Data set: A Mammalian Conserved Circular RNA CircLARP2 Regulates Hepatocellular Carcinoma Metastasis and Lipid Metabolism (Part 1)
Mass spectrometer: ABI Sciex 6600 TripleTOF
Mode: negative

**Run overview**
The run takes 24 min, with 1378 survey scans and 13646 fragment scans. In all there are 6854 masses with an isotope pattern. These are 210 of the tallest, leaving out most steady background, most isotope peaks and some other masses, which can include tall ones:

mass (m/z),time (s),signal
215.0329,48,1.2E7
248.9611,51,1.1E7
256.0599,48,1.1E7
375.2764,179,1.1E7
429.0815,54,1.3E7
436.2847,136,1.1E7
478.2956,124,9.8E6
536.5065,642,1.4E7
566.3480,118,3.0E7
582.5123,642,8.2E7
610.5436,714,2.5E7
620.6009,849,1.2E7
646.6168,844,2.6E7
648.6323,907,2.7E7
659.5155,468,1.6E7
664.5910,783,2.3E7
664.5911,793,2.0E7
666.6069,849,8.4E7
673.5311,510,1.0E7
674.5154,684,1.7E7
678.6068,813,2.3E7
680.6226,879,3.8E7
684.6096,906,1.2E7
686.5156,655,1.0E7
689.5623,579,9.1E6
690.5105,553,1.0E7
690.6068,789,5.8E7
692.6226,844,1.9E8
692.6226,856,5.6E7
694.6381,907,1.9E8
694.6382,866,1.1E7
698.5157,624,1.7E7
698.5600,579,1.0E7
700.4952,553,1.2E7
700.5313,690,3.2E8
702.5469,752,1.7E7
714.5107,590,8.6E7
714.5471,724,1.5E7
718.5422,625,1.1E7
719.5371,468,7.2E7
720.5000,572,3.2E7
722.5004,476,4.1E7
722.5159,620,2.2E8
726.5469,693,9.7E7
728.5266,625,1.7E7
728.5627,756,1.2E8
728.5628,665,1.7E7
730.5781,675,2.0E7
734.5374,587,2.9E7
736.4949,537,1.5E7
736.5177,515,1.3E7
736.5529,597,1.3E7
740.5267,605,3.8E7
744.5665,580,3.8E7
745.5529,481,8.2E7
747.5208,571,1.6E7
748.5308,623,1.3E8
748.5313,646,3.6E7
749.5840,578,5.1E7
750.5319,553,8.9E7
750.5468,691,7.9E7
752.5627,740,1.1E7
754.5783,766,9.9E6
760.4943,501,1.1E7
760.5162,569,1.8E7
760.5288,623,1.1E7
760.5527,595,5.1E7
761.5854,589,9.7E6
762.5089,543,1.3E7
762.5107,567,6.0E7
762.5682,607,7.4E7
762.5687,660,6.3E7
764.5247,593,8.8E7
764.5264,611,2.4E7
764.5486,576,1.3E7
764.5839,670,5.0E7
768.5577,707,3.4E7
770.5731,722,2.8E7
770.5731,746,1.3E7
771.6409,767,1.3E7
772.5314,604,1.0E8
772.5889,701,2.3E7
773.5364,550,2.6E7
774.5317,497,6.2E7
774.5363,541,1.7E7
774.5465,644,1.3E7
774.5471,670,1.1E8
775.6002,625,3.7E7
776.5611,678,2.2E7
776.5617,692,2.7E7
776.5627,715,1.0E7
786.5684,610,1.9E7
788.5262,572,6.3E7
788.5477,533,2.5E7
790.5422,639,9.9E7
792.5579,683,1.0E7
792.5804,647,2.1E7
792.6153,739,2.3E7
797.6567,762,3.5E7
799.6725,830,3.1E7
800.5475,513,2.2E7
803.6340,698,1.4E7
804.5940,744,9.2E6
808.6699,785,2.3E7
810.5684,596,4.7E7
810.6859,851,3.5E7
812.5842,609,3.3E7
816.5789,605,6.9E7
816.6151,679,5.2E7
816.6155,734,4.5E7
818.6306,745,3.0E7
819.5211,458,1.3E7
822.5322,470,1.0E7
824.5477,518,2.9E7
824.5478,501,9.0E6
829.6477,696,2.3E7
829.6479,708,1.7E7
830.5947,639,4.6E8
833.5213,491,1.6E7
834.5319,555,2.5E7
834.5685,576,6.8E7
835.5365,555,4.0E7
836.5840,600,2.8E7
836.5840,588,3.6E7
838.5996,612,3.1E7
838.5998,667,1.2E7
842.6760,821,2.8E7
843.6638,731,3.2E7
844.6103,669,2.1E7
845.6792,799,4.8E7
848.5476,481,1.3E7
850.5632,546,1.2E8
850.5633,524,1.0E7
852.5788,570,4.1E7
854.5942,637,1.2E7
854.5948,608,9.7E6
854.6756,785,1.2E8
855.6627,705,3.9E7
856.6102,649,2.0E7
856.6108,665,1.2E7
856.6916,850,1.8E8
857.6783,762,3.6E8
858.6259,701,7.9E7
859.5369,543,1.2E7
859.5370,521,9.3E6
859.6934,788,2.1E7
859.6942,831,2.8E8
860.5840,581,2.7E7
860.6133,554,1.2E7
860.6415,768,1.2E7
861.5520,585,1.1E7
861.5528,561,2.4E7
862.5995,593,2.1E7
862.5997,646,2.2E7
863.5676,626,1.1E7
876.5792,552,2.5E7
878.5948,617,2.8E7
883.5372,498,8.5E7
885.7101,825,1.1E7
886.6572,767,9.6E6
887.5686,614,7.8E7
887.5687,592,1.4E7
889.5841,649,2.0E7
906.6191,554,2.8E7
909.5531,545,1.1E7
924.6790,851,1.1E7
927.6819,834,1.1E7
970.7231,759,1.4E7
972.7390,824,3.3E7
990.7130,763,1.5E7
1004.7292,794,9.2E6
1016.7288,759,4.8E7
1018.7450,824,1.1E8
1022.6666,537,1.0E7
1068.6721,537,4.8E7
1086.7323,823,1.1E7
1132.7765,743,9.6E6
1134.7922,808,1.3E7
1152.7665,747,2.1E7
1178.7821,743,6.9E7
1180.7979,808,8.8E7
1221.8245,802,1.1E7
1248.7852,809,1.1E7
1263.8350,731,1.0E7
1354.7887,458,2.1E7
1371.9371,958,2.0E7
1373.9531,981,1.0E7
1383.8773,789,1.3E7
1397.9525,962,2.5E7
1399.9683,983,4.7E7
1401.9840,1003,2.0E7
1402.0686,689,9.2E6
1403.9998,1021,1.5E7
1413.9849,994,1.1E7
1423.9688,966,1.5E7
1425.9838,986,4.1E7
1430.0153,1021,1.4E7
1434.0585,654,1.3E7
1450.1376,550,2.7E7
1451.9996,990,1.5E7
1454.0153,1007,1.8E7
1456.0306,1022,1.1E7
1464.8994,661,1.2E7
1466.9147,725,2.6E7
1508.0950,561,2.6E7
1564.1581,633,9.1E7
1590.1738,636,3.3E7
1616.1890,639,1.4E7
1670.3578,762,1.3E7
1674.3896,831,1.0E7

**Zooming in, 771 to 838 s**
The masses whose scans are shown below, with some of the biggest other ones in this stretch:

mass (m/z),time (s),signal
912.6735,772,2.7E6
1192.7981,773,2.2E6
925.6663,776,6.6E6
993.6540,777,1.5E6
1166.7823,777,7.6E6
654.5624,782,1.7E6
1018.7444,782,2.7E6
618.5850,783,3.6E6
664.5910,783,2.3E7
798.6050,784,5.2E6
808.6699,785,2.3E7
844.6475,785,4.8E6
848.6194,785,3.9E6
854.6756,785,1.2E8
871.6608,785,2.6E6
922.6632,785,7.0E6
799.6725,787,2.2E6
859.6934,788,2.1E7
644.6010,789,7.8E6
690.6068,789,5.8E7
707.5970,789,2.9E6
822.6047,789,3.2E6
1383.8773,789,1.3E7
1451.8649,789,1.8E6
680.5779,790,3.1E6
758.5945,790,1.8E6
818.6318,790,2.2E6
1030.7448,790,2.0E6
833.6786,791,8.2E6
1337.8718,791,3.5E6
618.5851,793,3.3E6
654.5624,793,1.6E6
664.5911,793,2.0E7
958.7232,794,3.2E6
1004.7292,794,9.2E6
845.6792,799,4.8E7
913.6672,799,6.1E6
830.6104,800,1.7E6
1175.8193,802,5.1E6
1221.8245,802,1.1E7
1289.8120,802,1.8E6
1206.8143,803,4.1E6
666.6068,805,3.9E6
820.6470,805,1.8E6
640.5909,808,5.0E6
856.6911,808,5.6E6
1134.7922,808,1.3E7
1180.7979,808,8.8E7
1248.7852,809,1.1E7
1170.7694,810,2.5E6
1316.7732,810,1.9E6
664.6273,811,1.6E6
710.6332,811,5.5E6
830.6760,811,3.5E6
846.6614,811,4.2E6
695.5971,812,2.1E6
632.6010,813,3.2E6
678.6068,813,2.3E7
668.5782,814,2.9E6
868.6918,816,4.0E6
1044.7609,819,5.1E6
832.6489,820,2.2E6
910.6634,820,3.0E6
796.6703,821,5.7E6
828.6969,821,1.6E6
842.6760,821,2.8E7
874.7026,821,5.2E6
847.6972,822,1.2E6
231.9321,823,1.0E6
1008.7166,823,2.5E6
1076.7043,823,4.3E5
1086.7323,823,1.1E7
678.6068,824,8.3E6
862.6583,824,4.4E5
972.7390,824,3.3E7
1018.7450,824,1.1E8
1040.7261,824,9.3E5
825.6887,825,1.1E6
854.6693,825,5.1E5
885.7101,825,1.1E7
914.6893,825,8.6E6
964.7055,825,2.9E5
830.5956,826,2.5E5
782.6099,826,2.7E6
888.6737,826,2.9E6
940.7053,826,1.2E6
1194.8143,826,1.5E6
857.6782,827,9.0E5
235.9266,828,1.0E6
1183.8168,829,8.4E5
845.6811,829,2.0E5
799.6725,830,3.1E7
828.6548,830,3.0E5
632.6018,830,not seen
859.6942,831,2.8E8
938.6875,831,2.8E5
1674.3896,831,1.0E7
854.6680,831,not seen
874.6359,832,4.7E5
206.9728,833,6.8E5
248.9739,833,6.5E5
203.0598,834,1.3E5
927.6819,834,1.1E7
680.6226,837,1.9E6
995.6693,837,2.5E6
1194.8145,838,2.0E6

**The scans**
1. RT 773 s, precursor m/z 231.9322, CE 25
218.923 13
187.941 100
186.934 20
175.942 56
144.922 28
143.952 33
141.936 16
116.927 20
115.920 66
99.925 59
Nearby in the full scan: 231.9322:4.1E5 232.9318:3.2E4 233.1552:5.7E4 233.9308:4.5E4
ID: Reads as inorganic or metal-containing ion. (p = 0.80)

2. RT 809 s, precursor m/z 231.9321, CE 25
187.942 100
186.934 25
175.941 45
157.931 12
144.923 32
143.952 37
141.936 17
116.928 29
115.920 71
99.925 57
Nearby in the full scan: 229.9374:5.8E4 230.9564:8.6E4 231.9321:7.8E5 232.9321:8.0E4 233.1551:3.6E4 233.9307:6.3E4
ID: Reads as inorganic or metal-containing ion. (p = 0.80)

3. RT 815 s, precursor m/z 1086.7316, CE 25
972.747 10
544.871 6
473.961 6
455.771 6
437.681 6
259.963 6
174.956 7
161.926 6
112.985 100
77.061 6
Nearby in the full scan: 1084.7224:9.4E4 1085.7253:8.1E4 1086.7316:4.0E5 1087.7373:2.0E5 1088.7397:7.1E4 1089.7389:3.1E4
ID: Ion formula C56H105NNaO17-; adduct and structure open. Another ion of the same compound would help confirm this.

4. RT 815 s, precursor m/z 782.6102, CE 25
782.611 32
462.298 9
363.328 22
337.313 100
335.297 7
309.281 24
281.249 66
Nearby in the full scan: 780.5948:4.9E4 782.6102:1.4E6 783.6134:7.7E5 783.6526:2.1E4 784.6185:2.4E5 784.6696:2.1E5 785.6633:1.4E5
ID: C45H85NO7P-; most likely C45H86NO7P as [M-H]-. No structure assigned. (p = 0.98).
Peaks:
782.611: C45H85NO7P- (precursor)
363.328: C24H43O2-
337.313: C22H41O2-
335.297: C22H39O2-
309.281: C20H37O2-
281.249: C18H33O2-

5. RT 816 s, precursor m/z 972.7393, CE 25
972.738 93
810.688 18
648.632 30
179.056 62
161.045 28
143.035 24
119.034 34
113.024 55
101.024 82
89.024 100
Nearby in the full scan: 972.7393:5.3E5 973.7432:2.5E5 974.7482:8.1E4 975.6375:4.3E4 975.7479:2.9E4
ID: Ion formula C54H102NO13-; adduct and structure open.

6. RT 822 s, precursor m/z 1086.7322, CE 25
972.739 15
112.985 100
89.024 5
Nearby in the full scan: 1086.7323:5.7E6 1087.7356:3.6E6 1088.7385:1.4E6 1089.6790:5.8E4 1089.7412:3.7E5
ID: Appears at about the same time as scan 5, and the two masses fit one molecule, C54H103NO13, as [M-H]- there and [M+CF3COO]- here. From this scan alone: Ion formula C56H105NNaO17-; adduct and structure open. Another ion of the same compound would help confirm this.

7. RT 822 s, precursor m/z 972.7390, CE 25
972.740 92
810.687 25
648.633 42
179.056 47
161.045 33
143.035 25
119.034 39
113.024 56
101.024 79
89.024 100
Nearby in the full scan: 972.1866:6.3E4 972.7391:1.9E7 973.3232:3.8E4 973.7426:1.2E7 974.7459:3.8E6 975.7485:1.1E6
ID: Ion formula C54H102NO13-; adduct and structure open. (p = 0.98). Likely class: Sphingolipids.
Peaks:
972.740: C54H102NO13- (precursor)
810.687: C48H92NO8- (loss of C6H10O5)
648.633: C42H82NO3-
179.056: C6H11O6-
161.045: C6H9O5-
143.035: C6H7O4-
119.034: C4H7O4-

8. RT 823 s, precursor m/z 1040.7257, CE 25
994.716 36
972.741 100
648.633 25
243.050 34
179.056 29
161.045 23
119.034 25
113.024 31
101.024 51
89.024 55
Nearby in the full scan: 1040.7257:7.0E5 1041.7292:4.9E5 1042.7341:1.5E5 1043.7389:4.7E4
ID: Comes out with scan 5, and the two masses fit one molecule, C54H103NO13, as [M-H]- there and [M-H+HCOONa]- here. The ion is then C55H103NNaO15-.
Peaks:
972.741: C54H102NO13- (loss of CHNaO2)
648.633: C42H82NO3-
243.050: C8H12NaO7-
179.056: C6H11O6-
161.045: C6H9O5-
119.034: C4H7O4-
113.024: C5H5O3-
101.024: C4H5O3-

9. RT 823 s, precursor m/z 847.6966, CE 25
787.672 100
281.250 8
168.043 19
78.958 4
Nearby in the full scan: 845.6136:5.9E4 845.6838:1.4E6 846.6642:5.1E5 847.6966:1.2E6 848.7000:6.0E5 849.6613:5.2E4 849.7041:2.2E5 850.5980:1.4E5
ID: sphingomyelin; SM 41:0;O2; C46H95N2O6P; [M+HCOO]-.
Peaks:
787.672: C45H92N2O6P- (loss of C2H4O2)
281.250: C18H33O2-
168.043: C4H11NO4P-
78.958: O3P-

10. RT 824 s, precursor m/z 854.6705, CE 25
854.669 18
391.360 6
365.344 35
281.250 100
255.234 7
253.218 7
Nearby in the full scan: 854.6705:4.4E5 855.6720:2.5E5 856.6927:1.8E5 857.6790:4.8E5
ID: C49H93NO8P-; most likely C49H94NO8P as [M-H]-. No structure assigned. (p = 0.97). Likely class: Glycerophospholipids.
Peaks:
854.669: C49H93NO8P- (precursor)
391.360: C26H47O2-
365.344: C24H45O2-
281.250: C18H33O2-
255.234: C16H31O2-
253.218: C16H29O2-
Possible structures for C49H94NO8P [M-H]- (probability):
CCCCCCCCC=CCCCCCCCCCCCCCC(=O)OCC(COP(=O)(O)OCCN(C)C)OC(=O)CCCCCCCC=CCCCCCCCC: 0.08
CCCCCCC=CCCCCCCCCCC(=O)OCC(COP(=O)(O)OCCN(C)C)OC(=O)CCCCCCCCCCCCCC=CCCCCCCCC: 0.07
something else: 0.85

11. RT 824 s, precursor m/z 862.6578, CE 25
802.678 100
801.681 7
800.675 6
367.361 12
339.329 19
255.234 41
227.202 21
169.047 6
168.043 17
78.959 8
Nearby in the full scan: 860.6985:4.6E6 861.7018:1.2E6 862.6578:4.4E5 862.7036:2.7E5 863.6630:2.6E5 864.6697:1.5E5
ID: Ion formula probably C47H93NO10P-.

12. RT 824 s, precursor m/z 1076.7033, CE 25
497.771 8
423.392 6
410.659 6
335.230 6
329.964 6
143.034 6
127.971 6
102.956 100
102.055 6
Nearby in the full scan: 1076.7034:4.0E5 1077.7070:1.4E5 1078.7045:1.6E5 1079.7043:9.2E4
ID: Ion formula probably C55H104ClNNaO15-. Another ion of the same compound would help confirm this. (p = 0.61).
Peaks:
143.034: C4H8NaO4-
102.956: CHClNaO2-

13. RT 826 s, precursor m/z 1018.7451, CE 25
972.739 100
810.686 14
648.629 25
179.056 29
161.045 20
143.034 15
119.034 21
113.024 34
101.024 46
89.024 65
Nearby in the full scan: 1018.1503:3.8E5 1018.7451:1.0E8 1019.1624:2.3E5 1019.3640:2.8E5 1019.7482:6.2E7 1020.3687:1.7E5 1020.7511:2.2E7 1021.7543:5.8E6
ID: Appears at about the same time as scan 5, and the two masses fit one molecule, C54H103NO13, as [M-H]- there and [M+HCOO]- here. So this ion is probably C55H104NO15-.
Peaks:
972.739: C54H102NO13- (loss of CH2O2)
810.686: C48H92NO8-
179.056: C6H11O6-
161.045: C6H9O5-
119.034: C4H7O4-

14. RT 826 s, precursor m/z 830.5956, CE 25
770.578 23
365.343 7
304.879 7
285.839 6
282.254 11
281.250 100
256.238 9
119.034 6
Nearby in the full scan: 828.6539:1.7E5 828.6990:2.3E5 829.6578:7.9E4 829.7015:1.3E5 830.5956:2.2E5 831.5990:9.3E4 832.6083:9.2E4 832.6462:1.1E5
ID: C45H85NO10P-; most likely C44H84NO8P as [M+HCOO]-. No structure assigned. (p = 0.93). Likely class: Glycerophospholipids.
Peaks:
365.343: C24H45O2-
281.250: C18H33O2-

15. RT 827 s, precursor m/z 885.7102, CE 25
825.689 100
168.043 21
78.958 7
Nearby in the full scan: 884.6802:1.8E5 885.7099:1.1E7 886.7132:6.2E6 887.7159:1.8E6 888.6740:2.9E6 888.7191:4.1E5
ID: Lipid SM 44:2;O2 (C49H97N2O6P, [M+HCOO]-); chains and positions are not fixed. (p = 1.00).
Peaks:
825.689: C48H94N2O6P- (loss of C2H4O2)
168.043: C4H11NO4P-

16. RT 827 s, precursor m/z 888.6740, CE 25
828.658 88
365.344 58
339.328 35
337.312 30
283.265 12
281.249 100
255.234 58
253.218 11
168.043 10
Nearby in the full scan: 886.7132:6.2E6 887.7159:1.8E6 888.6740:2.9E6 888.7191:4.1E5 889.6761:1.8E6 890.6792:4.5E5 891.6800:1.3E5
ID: Ion formula C49H95NO10P-; adduct and structure open. (p = 0.99). Likely class: Glycerophospholipids.
Peaks:
365.344: C24H45O2-
339.328: C22H43O2-
337.312: C22H41O2-
283.265: C18H35O2-
281.249: C18H33O2-
255.234: C16H31O2-
253.218: C16H29O2-

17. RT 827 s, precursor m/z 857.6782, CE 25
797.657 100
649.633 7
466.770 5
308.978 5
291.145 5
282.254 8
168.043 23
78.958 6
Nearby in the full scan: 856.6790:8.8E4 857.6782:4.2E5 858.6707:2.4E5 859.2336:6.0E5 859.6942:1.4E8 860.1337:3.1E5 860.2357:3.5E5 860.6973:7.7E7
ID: sphingomyelin; SM 42:2;O2; C47H93N2O6P; [M+HCOO]-. Sum composition; the individual chains are not resolved.
Peaks:
797.657: C46H90N2O6P- (loss of C2H4O2)
649.633: C46H81O-
168.043: C4H11NO4P-
78.958: O3P-

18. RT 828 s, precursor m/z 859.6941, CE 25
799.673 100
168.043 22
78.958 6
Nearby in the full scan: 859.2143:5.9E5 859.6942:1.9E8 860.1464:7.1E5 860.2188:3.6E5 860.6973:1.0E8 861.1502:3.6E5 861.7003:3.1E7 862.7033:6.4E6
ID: C48H96N2O8P-; most likely C47H95N2O6P as [M+HCOO]-. No structure assigned. (p = 0.90).
Peaks:
799.673: C46H92N2O6P- (loss of C2H4O2)
168.043: C4H11NO4P-

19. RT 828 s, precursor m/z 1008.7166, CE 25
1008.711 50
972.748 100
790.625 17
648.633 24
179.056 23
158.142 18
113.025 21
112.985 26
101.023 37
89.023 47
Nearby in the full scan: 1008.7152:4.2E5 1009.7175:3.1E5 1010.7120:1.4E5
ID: This mass peaks at the same time as that of scan 5, and together they fit one molecule, C54H103NO13, as [M-H]- there and [M+Cl]- here. The ion is then C54H103ClNO13-.

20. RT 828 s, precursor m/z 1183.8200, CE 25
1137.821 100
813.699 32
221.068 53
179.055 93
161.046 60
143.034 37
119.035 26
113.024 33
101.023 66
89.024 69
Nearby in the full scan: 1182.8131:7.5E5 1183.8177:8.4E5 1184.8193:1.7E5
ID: Ion formula C61H116NO20-; adduct and structure open. (p = 0.90) Likely class: Sphingolipids. The selected precursor is its M+1 isotope peak.

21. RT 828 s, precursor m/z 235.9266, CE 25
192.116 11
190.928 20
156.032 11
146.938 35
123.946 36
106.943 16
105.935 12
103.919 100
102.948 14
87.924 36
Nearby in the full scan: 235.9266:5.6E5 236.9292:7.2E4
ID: Reads as inorganic or metal-containing ion. (p = 0.80)

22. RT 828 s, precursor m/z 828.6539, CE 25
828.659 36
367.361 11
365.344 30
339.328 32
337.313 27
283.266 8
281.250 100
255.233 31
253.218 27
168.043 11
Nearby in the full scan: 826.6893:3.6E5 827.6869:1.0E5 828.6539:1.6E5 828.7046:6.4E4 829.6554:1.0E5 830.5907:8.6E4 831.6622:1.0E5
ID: C47H91NO8P-; most likely C47H92NO8P as [M-H]-. No structure assigned. (p = 0.72). Likely class: Glycerophospholipids.
Peaks:
828.659: C47H91NO8P- (precursor)
365.344: C24H45O2-
339.328: C22H43O2-
337.313: C22H41O2-
283.266: C18H35O2-
281.250: C18H33O2-
255.233: C16H31O2-
253.218: C16H29O2-
168.043: C4H11NO4P-
Possible structures for C47H92NO8P [M-H]- (probability):
CCCCCCCCC=CCCCCCCCCCCCCCC(=O)OC(COC(=O)CCCCCCCCCCCCCCC)COP(=O)(O)OCCN(C)C: 0.07
CCCCCCCCC=CCCCCCCCCCCCCCC(=O)OCC(COP(=O)(O)OCCN(C)C)OC(=O)CCCCCCCCCCCCCCC: 0.04
CCCCCCCCC=CCCCCCCCC(=O)OC(COC(=O)CCCCCCCCCCCCCCCCCCCCC)COP(=O)(O)OCCN(C)C: 0.03
something else: 0.86

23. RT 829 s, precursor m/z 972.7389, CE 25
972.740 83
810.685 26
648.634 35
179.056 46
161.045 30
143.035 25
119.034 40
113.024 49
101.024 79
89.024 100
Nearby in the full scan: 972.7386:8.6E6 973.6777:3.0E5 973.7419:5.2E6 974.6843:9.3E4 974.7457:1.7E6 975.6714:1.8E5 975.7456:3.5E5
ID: Ion formula C54H102NO13-; adduct and structure open.

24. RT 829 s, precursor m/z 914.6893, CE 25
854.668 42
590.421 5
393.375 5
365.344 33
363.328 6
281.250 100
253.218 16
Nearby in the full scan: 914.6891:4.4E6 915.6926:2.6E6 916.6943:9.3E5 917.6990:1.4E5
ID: Lipid: PC 18:1_24:1 (C50H96NO8P, [M+HCOO]-). Double-bond positions are not determined.
Peaks:
854.668: C49H93NO8P- (loss of C2H4O2)
590.421: C31H61NO7P-
393.375: C26H49O2-
365.344: C24H45O2-
363.328: C24H43O2-
281.250: C18H33O2-
253.218: C16H29O2-

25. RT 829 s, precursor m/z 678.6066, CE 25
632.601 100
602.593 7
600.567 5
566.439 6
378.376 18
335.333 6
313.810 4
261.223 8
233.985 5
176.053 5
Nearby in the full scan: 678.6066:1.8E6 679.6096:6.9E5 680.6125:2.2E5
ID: Ion formula C42H80NO5-; adduct and structure open. (p = 1.00).
Peaks:
632.601: C41H78NO3- (loss of CH2O2)
378.376: C25H48NO-
335.333: C23H43O-
261.223: C18H29O-

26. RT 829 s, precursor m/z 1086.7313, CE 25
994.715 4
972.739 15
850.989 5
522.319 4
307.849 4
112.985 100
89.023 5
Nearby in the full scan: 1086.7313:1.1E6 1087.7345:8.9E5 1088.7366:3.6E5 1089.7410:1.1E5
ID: This mass peaks at the same time as that of scan 5, and together they fit one molecule, C54H103NO13, as [M-H]- there and [M+CF3COO]- here. Without that clue: Ion formula C56H105NNaO17-; adduct and structure open. Another ion of the same compound would help confirm this.

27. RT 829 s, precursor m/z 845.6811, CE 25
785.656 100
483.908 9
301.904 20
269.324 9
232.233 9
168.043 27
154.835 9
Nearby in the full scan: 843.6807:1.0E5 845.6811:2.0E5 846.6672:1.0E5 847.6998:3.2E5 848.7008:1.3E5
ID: Lipid: SM 41:1;O2 (C46H93N2O6P, [M+HCOO]-).
Peaks:
785.656: C45H90N2O6P- (loss of C2H4O2)
168.043: C4H11NO4P-

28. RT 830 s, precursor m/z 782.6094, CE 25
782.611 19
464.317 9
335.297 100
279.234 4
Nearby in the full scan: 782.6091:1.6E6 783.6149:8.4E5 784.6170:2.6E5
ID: C45H85NO7P-; most likely C45H86NO7P as [M-H]-. No structure assigned. (p = 0.99). Likely class: Glycerophospholipids.
Peaks:
782.611: C45H85NO7P- (precursor)
464.317: C23H47NO6P-
335.297: C22H39O2-
279.234: C18H31O2-

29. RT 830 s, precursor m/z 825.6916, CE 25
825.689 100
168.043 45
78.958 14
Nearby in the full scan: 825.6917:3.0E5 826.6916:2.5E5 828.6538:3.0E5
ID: Comes out with scan 15, which has this ion among its fragments, so it may be a piece broken off in the ion source. From this scan alone: Ion formula probably C48H94N2O6P-. This scan alone may not settle the call. (p = 0.70).
Peaks:
825.689: C48H94N2O6P- (precursor)
168.043: C4H11NO4P-

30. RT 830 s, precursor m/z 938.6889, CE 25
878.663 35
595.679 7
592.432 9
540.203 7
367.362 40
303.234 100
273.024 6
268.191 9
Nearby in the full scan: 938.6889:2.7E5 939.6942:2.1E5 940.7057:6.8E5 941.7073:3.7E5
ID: C53H97NO10P-; most likely C52H96NO8P as [M+HCOO]-. No structure assigned. (p = 0.99). Likely class: Glycerophospholipids.
Peaks:
303.234: C20H31O2-

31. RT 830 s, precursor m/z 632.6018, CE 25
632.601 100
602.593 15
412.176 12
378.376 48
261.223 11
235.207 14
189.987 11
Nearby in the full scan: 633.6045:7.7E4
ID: Probably Cer 41:2;O2, C41H79NO3, as [M-H]-. (p = 0.82).
Peaks:
632.601: C41H78NO3- (precursor)
378.376: C25H48NO-
261.223: C18H29O-
235.207: C16H27O-

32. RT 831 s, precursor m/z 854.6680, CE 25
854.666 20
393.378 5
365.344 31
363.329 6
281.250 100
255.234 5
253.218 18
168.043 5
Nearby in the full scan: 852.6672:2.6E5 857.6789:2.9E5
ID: C49H93NO8P-; most likely C49H94NO8P as [M-H]-. No structure assigned. (p = 0.97). Likely class: Glycerophospholipids.
Peaks:
854.666: C49H93NO8P- (precursor)
365.344: C24H45O2-
281.250: C18H33O2-
255.234: C16H31O2-
253.218: C16H29O2-
168.043: C4H11NO4P-
Possible structures for C49H94NO8P [M-H]- (probability):
CCCCCCCCC=CCCCCCCCCCCCCCC(=O)OCC(COP(=O)(O)OCCN(C)C)OC(=O)CCCCCCCC=CCCCCCCCC: 0.08
CCCCCCC=CCCCCCCCCCC(=O)OCC(COP(=O)(O)OCCN(C)C)OC(=O)CCCCCCCCCCCCCC=CCCCCCCCC: 0.07
something else: 0.85

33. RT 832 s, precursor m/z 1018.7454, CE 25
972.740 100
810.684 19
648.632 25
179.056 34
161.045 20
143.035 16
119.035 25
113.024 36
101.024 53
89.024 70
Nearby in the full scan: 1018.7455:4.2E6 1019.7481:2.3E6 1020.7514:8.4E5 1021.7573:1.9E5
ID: This mass peaks at the same time as that of scan 5, and the two masses fit one molecule, C54H103NO13, as [M-H]- there and [M+HCOO]- here. So this ion is probably C55H104NO15-.
Peaks:
972.740: C54H102NO13- (loss of CH2O2)
810.684: C48H92NO8-
648.632: C42H82NO3-
179.056: C6H11O6-
143.035: C6H7O4-
119.035: C4H7O4-

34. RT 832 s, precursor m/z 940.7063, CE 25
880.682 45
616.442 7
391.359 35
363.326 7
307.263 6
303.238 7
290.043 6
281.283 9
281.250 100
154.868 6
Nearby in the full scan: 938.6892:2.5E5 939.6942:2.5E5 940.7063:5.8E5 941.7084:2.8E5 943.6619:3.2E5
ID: The fragments point to phosphatidylcholine: PC 18:1_26:2, C52H98NO8P, [M+HCOO]-. Chain lengths come from the fragments; sn-positions and double-bond positions are open.
Peaks:
880.682: C51H95NO8P- (loss of C2H4O2)
391.359: C26H47O2-
281.250: C18H33O2-

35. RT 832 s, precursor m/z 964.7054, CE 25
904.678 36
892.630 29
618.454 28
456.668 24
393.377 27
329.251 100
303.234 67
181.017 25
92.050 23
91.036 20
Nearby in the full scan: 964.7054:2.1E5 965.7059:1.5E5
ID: [M+HCOO]- of PC 20:4_26:1, C54H98NO8P (rule-based lipid annotation).
Peaks:
618.454: C33H65NO7P-
303.234: C20H31O2-

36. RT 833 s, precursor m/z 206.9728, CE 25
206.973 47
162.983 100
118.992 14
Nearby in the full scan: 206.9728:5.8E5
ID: Reads as inorganic or metal-containing ion. (p = 0.80)

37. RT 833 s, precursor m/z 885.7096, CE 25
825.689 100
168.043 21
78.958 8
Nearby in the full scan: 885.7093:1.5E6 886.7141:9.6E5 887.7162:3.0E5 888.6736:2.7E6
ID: sphingomyelin; SM 44:2;O2; C49H97N2O6P; [M+HCOO]-.
Peaks:
825.689: C48H94N2O6P- (loss of C2H4O2)
168.043: C4H11NO4P-

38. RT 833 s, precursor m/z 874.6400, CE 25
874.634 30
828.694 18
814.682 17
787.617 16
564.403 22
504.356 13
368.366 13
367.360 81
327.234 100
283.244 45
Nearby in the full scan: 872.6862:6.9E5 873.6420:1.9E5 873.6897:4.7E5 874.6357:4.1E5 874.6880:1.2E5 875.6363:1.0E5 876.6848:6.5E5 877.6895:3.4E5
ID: Tentatively the lipid PS 42:1 (C48H92NO10P, [M-H]-). The selected precursor is its M+2 isotope peak. (p = 0.61)

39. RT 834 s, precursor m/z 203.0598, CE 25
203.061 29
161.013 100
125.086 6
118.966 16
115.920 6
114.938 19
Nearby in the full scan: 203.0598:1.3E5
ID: Precursor loses C3H6 to 161.013. Formula candidates: C8H12ClN2O2- 0.14. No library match.

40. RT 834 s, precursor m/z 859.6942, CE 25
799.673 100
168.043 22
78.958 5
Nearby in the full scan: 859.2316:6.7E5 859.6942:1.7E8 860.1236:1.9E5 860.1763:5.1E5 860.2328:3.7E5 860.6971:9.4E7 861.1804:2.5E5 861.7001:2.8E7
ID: C48H96N2O8P-; most likely C47H95N2O6P as [M+HCOO]-. No structure assigned. (p = 0.90).
Peaks:
799.673: C46H92N2O6P- (loss of C2H4O2)
168.043: C4H11NO4P-

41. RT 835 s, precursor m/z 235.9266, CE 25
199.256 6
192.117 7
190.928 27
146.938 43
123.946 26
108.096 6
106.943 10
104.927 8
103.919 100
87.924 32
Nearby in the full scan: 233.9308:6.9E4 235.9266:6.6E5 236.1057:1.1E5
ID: Reads as inorganic or metal-containing ion. (p = 0.80)

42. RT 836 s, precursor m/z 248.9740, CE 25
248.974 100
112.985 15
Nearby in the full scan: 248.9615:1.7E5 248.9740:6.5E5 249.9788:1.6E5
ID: Reads as inorganic or metal-containing ion. (p = 0.65)

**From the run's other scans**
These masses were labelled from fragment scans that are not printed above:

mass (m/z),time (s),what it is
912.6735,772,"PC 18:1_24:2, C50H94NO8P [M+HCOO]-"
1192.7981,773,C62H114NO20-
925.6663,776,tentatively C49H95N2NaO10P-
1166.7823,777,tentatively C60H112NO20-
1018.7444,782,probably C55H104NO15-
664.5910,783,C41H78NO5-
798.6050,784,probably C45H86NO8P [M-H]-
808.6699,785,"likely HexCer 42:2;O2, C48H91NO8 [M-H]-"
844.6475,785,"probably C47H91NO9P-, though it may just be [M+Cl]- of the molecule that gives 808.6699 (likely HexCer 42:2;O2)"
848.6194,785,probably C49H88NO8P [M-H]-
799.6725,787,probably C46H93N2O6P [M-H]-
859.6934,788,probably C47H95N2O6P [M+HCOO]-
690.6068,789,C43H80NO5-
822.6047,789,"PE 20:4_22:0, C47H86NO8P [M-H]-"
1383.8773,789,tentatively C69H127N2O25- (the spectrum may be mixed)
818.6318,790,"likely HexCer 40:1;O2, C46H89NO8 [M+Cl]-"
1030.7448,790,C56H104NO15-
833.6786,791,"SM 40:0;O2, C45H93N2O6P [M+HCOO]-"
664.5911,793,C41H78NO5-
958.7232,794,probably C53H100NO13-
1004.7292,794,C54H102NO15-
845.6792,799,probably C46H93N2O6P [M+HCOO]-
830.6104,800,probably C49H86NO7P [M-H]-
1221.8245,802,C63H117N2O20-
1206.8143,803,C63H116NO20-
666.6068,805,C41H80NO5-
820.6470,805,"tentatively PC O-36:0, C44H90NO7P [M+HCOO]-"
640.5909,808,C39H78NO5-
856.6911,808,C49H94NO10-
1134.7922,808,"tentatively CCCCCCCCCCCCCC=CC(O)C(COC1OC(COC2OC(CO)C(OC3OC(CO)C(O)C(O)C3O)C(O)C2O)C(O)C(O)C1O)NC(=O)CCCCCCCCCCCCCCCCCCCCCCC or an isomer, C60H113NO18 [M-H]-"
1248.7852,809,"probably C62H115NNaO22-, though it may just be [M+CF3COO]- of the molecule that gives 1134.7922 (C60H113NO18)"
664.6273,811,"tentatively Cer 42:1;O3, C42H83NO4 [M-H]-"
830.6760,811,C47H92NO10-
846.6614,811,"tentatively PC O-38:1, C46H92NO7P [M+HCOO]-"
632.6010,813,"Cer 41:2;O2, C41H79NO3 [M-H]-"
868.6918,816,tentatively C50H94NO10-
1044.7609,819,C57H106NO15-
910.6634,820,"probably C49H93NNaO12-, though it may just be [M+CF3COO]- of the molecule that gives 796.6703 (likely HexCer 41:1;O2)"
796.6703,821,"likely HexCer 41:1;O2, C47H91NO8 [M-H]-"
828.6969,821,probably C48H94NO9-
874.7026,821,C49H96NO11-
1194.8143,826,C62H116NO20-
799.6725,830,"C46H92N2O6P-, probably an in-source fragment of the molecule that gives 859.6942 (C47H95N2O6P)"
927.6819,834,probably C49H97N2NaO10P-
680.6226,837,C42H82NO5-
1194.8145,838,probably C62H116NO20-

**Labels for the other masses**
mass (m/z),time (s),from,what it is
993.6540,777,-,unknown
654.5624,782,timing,probably [M+Cl]- of the molecule that gives 664.5910 (C40H77NO3)
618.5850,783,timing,probably [M-H]- of the molecule that gives 664.5910 (C40H77NO3)
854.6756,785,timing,probably [M+HCOO]- of the molecule that gives 808.6699 (likely HexCer 42:2;O2)
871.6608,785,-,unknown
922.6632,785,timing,probably [M+CF3COO]- of the molecule that gives 808.6699 (likely HexCer 42:2;O2)
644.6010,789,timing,probably [M-H]- of the molecule that gives 690.6068 (C42H79NO3)
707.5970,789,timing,probably [M+NO3]- of the molecule that gives 690.6068 (C42H79NO3)
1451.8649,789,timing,probably [M+HCOO+HCOONa]- of the molecule that gives 1383.8773 (tentatively C68H126N2O23)
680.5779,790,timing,probably [M+Cl]- of the molecule that gives 690.6068 (C42H79NO3)
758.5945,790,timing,probably [M+HCOO+HCOONa]- of the molecule that gives 690.6068 (C42H79NO3)
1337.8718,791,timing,probably [M-H]- of the molecule that gives 1383.8773 (tentatively C68H126N2O23)
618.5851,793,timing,probably [M-H]- of the molecule that gives 664.5911 (C40H77NO3)
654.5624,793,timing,probably [M+Cl]- of the molecule that gives 664.5911 (C40H77NO3)
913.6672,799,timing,probably [M+HCOO+HCOONa]- of the molecule that gives 845.6792 (C46H93N2O6P)
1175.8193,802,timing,probably [M-H]- of the molecule that gives 1221.8245 (C62H116N2O18)
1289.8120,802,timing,probably [M+HCOO+HCOONa]- of the molecule that gives 1221.8245 (C62H116N2O18)
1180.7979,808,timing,probably [M+HCOO]- of the molecule that gives 1134.7922 (C60H113NO18)
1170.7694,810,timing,probably [M+Cl]- of the molecule that gives 1134.7922 (C60H113NO18)
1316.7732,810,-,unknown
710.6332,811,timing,probably [M+HCOO]- of the molecule that gives 664.6273 (tentatively Cer 42:1;O3)
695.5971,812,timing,probably [M+NO3]- of the molecule that gives 632.6010 (Cer 41:2;O2)
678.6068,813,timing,probably [M+HCOO]- of the molecule that gives 632.6010 (Cer 41:2;O2)
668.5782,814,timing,probably [M+Cl]- of the molecule that gives 632.6010 (Cer 41:2;O2)
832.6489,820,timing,probably [M+Cl]- of the molecule that gives 796.6703 (likely HexCer 41:1;O2)
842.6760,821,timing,probably [M+HCOO]- of the molecule that gives 796.6703 (likely HexCer 41:1;O2)
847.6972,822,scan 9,"SM 41:0;O2, C46H95N2O6P [M+HCOO]-"
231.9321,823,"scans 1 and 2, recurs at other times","probably an inorganic or metal-containing ion (perhaps background, or a peak's tail)"
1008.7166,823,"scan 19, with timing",probably [M+Cl]- of the molecule that gives 1018.7450 (C54H103NO13)
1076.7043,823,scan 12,tentatively C55H104ClNNaO15-
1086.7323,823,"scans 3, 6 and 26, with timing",probably [M+HCOO+HCOONa]- of the molecule that gives 1018.7450 (C54H103NO13)
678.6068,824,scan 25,C42H80NO5-
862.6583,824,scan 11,tentatively C47H93NO10P-
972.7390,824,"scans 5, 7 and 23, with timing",probably [M-H]- of the molecule that gives 1018.7450 (C54H103NO13)
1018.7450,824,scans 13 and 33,"C55H104NO15-, which with 972.7390, 1008.7166, 1040.7261 and 1086.7323 fits [M+HCOO]- of C54H103NO13"
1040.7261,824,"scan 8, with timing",probably [M-H+HCOONa]- of the molecule that gives 1018.7450 (C54H103NO13)
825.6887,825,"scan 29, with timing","C48H94N2O6P-, probably an in-source fragment of the molecule that gives 885.7101 (SM 44:2;O2)"
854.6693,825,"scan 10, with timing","C49H93NO8P-, probably an in-source fragment of the molecule that gives 914.6893 (PC 18:1_24:1)"
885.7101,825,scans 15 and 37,"SM 44:2;O2, C49H97N2O6P [M+HCOO]-"
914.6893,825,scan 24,"PC 18:1_24:1, C50H96NO8P [M+HCOO]-"
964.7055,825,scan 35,"PC 20:4_26:1, C54H98NO8P [M+HCOO]-"
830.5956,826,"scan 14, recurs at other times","probably C44H84NO8P [M+HCOO]- (perhaps background, or a peak's tail)"
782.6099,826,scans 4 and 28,probably C45H86NO7P [M-H]-
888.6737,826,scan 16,C49H95NO10P-
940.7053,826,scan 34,"PC 18:1_26:2, C52H98NO8P [M+HCOO]-"
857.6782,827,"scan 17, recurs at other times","SM 42:2;O2, C47H93N2O6P [M+HCOO]- (perhaps background, or a peak's tail)"
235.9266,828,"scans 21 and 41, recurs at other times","probably an inorganic or metal-containing ion (perhaps background, or a peak's tail)"
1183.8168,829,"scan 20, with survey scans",probably an isotope peak of 1182.8126
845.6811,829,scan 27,"SM 41:1;O2, C46H93N2O6P [M+HCOO]-"
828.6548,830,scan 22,probably C47H92NO8P [M-H]-
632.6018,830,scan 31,"likely Cer 41:2;O2, C41H79NO3 [M-H]- (not in the survey scan, so doubtful)"
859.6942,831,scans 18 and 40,probably C47H95N2O6P [M+HCOO]-
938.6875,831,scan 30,probably C52H96NO8P [M+HCOO]-
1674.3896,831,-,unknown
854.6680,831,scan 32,"probably C49H94NO8P [M-H]- (not in the survey scan, so doubtful)"
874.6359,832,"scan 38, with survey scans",probably an isotope peak of 872.6393
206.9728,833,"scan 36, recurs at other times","probably an inorganic or metal-containing ion (perhaps background, or a peak's tail)"
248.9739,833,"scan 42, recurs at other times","probably an inorganic or metal-containing ion (perhaps background, or a peak's tail)"
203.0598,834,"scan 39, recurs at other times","unknown (perhaps background, or a peak's tail)"
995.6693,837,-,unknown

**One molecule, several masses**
- At 783 s, 3 masses probably come from one molecule, C40H77NO3: 664.5910 [M+HCOO]-, 618.5850 [M-H]- and 654.5624 [M+Cl]-.
- At 785 s, 3 masses probably come from one molecule, likely HexCer 42:2;O2 (C48H91NO8): 808.6699 [M-H]-, 854.6756 [M+HCOO]- and 922.6632 [M+CF3COO]-.
- At 789 s, 5 masses probably come from one molecule, C42H79NO3: 690.6068 [M+HCOO]-, 644.6010 [M-H]-, 680.5779 [M+Cl]-, 707.5970 [M+NO3]- and 758.5945 [M+HCOO+HCOONa]-.
- At 789 s, 3 masses probably come from one molecule, C68H126N2O23: 1383.8773 [M+HCOO]-, 1337.8718 [M-H]- and 1451.8649 [M+HCOO+HCOONa]-.
- At 793 s, 3 masses probably come from one molecule, C40H77NO3: 664.5911 [M+HCOO]-, 618.5851 [M-H]- and 654.5624 [M+Cl]-.
- At 799 s, 2 masses probably come from one molecule, C46H93N2O6P: 845.6792 [M+HCOO]- and 913.6672 [M+HCOO+HCOONa]-.
- At 802 s, 3 masses probably come from one molecule, C62H116N2O18: 1221.8245 [M+HCOO]-, 1175.8193 [M-H]- and 1289.8120 [M+HCOO+HCOONa]-.
- At 808 s, 3 masses probably come from one molecule, tentatively CCCCCCCCCCCCCC=CC(O)C(COC1OC(COC2OC(CO)C(OC3OC(CO)C(O)C(O)C3O)C(O)C2O)C(O)C(O)C1O)NC(=O)CCCCCCCCCCCCCCCCCCCCCCC or an isomer (C60H113NO18): 1134.7922 [M-H]-, 1180.7979 [M+HCOO]- and 1170.7694 [M+Cl]-.
- At 811 s, 2 masses probably come from one molecule, tentatively Cer 42:1;O3 (C42H83NO4): 664.6273 [M-H]- and 710.6332 [M+HCOO]-.
- At 813 s, 4 masses probably come from one molecule, Cer 41:2;O2 (C41H79NO3): 632.6010 [M-H]-, 678.6068 [M+HCOO]-, 668.5782 [M+Cl]- and 695.5971 [M+NO3]-.
- At 821 s, 3 masses probably come from one molecule, likely HexCer 41:1;O2 (C47H91NO8): 796.6703 [M-H]-, 842.6760 [M+HCOO]- and 832.6489 [M+Cl]-.
- At 824 s, 5 masses probably come from one molecule, C54H103NO13: 1018.7450 [M+HCOO]-, 972.7390 [M-H]-, 1008.7166 [M+Cl]-, 1040.7261 [M-H+HCOONa]- and 1086.7323 [M+HCOO+HCOONa]-.
- At 825 s, 2 masses probably come from one molecule, SM 44:2;O2 (C49H97N2O6P): 885.7101 [M+HCOO]- and 825.6887 fragment.
- At 825 s, 2 masses probably come from one molecule, PC 18:1_24:1 (C50H96NO8P): 914.6893 [M+HCOO]- and 854.6693 fragment.
- At 831 s, 2 masses probably come from one molecule, C47H95N2O6P: 859.6942 [M+HCOO]- and 799.6725 fragment.